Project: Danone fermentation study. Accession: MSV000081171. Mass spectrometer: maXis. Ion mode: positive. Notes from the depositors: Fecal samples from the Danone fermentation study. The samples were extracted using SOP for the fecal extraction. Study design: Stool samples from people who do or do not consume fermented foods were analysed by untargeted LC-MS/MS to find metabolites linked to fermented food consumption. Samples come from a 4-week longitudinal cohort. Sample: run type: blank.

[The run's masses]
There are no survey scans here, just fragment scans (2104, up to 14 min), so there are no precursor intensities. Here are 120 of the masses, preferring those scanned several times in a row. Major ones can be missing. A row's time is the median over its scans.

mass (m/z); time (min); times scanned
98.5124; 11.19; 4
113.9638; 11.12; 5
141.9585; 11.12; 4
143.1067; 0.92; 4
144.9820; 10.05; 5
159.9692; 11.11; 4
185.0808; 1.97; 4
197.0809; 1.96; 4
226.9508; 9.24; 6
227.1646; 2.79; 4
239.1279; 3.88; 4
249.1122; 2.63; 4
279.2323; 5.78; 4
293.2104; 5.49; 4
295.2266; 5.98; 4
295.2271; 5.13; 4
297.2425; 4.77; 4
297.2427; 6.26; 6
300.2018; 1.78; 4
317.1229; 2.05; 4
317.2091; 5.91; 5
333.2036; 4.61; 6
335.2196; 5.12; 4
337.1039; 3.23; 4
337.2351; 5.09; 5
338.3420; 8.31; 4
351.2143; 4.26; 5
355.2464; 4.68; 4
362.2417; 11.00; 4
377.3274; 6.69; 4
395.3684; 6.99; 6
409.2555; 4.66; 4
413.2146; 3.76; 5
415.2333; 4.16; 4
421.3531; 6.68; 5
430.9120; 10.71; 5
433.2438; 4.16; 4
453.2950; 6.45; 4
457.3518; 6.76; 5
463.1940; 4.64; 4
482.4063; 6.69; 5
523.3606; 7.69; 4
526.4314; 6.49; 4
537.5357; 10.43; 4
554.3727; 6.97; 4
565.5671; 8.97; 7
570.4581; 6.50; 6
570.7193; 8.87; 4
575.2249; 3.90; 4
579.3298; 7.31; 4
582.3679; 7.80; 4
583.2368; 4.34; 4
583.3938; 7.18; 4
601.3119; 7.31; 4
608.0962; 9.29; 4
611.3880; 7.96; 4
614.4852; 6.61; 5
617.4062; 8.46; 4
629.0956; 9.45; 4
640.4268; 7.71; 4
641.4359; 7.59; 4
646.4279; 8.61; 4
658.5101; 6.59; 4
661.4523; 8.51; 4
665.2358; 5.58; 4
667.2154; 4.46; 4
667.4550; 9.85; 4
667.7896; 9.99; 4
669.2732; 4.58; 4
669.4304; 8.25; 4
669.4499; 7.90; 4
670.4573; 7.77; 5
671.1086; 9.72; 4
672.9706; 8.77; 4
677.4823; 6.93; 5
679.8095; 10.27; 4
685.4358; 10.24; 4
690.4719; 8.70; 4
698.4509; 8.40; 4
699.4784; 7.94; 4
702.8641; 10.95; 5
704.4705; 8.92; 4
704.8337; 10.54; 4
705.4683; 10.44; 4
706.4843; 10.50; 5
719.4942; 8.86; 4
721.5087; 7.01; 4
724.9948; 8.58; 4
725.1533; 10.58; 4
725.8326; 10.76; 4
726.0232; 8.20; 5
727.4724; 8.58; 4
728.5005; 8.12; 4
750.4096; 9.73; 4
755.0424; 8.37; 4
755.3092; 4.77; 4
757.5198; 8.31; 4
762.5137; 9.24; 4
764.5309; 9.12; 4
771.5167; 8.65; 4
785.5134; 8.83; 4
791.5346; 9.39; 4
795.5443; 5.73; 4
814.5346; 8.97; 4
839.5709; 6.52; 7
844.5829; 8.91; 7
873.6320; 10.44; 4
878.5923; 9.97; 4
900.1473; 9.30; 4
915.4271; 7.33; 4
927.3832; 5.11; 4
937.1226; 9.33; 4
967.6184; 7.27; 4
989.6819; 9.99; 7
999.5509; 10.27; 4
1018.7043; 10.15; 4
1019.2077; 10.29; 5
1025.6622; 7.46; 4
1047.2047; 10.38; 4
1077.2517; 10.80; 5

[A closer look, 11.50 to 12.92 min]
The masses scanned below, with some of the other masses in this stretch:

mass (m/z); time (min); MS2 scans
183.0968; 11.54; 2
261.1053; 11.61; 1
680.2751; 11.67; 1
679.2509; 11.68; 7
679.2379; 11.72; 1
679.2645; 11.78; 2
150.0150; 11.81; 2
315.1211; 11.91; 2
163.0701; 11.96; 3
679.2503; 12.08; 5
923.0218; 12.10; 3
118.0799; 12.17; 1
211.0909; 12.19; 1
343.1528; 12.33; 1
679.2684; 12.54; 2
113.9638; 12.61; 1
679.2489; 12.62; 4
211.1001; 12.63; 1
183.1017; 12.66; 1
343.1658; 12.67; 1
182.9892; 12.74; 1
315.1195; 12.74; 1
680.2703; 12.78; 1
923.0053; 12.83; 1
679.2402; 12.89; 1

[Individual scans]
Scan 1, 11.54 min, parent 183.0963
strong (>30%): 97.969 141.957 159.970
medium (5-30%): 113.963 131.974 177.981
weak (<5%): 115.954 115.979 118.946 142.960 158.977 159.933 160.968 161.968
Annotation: Reads as inorganic or metal-containing ion. Confidence 0.80.

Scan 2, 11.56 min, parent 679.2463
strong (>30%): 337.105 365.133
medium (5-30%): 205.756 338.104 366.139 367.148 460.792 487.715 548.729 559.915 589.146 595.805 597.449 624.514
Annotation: Ion C35H35N8O5S+, likely [M+H]+ of C35H34N8O5S; structure open. This scan alone may not settle the call. Confidence 0.75.
Ranked candidates for C35H34N8O5S [M+H]+: [C-]#[N+]C(=Cc1cc2c(s1)-c1ccc(N(C)CCOC(=O)NCc3ccc(COc4nc(N)nc5nc[nH]c45)cc3)cc1C2(C)C)C(=O)OC, p=21% | COC(=O)C(C#N)=Cc1cc2c(s1)-c1ccc(N(C)CCOC(=O)NCc3ccc(COc4nc(N)nc5nc[nH]c45)cc3)cc1C2(C)C, p=12% | other, p=67%

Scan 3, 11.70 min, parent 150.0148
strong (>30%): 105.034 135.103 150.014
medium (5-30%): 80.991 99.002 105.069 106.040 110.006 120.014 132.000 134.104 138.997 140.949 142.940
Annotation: No formula scored well. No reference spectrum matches.

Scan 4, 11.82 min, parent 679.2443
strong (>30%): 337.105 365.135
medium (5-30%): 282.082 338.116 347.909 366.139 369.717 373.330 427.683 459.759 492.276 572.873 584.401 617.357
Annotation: Ion formula probably C35H35N8O5S+. This scan alone may not settle the call. Confidence 0.73.
Ranked candidates for C35H34N8O5S [M+H]+: [C-]#[N+]C(=Cc1cc2c(s1)-c1ccc(N(C)CCOC(=O)NCc3ccc(COc4nc(N)nc5nc[nH]c45)cc3)cc1C2(C)C)C(=O)OC, p=13% | COC(=O)C(C#N)=Cc1cc2c(s1)-c1ccc(N(C)CCOC(=O)NCc3ccc(COc4nc(N)nc5nc[nH]c45)cc3)cc1C2(C)C, p=6% | other, p=81%
Peak assignments: 282.082 = C10H12N5O5+

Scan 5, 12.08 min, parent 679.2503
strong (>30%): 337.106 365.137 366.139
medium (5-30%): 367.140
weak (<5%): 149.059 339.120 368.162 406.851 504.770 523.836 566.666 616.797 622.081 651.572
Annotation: Tentative formulas, best first: C35H39N2O12+ 0.10. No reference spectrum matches.

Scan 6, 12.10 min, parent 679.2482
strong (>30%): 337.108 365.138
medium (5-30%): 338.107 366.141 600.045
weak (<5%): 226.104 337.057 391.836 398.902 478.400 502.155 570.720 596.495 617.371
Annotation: Ion formula probably C35H35N8O5S+. This scan alone may not settle the call. Confidence 0.69.
Ranked candidates for C35H34N8O5S [M+H]+: [C-]#[N+]C(=Cc1cc2c(s1)-c1ccc(N(C)CCOC(=O)NCc3ccc(COc4nc(N)nc5nc[nH]c45)cc3)cc1C2(C)C)C(=O)OC, p=21% | COC(=O)C(C#N)=Cc1cc2c(s1)-c1ccc(N(C)CCOC(=O)NCc3ccc(COc4nc(N)nc5nc[nH]c45)cc3)cc1C2(C)C, p=8% | other, p=71%
Peak assignments: 226.104 = C7H12N7O2+

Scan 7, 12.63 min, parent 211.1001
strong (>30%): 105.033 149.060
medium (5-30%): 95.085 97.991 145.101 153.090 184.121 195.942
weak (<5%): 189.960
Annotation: Low-mass fragments fit 145.101 C11H13+, 95.085 C7H11+. No formula scored well. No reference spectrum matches.

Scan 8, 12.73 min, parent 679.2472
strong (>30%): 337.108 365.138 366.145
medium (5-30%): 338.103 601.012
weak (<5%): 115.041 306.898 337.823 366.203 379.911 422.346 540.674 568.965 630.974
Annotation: Ion formula probably C35H35N8O5S+. This scan alone may not settle the call. Confidence 0.67.
Ranked candidates for C35H34N8O5S [M+H]+: [C-]#[N+]C(=Cc1cc2c(s1)-c1ccc(N(C)CCOC(=O)NCc3ccc(COc4nc(N)nc5nc[nH]c45)cc3)cc1C2(C)C)C(=O)OC, p=20% | COC(=O)C(C#N)=Cc1cc2c(s1)-c1ccc(N(C)CCOC(=O)NCc3ccc(COc4nc(N)nc5nc[nH]c45)cc3)cc1C2(C)C, p=10% | other, p=70%

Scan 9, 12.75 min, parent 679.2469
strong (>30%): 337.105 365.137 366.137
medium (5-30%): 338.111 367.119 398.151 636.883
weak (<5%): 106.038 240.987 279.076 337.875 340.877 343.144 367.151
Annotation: Ion C35H35N8O5S+, likely [M+H]+ of C35H34N8O5S; structure open. This scan alone may not settle the call. Confidence 0.71.
Ranked candidates for C35H34N8O5S [M+H]+: [C-]#[N+]C(=Cc1cc2c(s1)-c1ccc(N(C)CCOC(=O)NCc3ccc(COc4nc(N)nc5nc[nH]c45)cc3)cc1C2(C)C)C(=O)OC, p=21% | COC(=O)C(C#N)=Cc1cc2c(s1)-c1ccc(N(C)CCOC(=O)NCc3ccc(COc4nc(N)nc5nc[nH]c45)cc3)cc1C2(C)C, p=10% | other, p=69%

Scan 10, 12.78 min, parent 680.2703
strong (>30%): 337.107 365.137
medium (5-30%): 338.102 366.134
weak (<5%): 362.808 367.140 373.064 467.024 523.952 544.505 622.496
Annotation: Tentative formulas, best first: C36H42NO12+ 0.39. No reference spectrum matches.

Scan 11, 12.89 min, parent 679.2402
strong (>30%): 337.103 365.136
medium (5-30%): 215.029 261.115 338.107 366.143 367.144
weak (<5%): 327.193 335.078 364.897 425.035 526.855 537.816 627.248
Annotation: Ion formula probably C35H35N8O5S+. This scan alone may not settle the call. Confidence 0.65.
Ranked candidates for C35H34N8O5S [M+H]+: [C-]#[N+]C(=Cc1cc2c(s1)-c1ccc(N(C)CCOC(=O)NCc3ccc(COc4nc(N)nc5nc[nH]c45)cc3)cc1C2(C)C)C(=O)OC, p=13% | COC(=O)C(C#N)=Cc1cc2c(s1)-c1ccc(N(C)CCOC(=O)NCc3ccc(COc4nc(N)nc5nc[nH]c45)cc3)cc1C2(C)C, p=5% | other, p=82%

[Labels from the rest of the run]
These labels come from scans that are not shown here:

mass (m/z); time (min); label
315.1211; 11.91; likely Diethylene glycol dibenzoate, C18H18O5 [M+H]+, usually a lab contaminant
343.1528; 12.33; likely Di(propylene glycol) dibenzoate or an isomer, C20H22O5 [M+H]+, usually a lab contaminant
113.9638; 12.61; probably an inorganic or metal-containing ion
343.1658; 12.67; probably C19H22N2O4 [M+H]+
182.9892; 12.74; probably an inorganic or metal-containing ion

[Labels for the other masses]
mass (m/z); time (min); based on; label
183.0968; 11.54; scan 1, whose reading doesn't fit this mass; unlabelled
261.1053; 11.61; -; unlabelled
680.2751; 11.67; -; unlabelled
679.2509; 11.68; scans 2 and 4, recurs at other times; probably C35H34N8O5S [M+H]+ (perhaps background, or a peak's tail)
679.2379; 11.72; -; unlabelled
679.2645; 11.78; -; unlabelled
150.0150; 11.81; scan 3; unlabelled
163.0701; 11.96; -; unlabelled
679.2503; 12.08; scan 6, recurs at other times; tentatively C35H35N8O5S+ (perhaps background, or a peak's tail)
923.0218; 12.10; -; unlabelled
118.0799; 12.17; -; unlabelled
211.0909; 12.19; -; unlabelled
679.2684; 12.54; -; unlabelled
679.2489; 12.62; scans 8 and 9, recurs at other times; probably C35H34N8O5S [M+H]+ (perhaps background, or a peak's tail)
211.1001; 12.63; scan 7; unlabelled
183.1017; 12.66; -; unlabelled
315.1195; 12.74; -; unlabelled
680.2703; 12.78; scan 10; unlabelled
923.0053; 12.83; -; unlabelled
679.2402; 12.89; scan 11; tentatively C35H35N8O5S+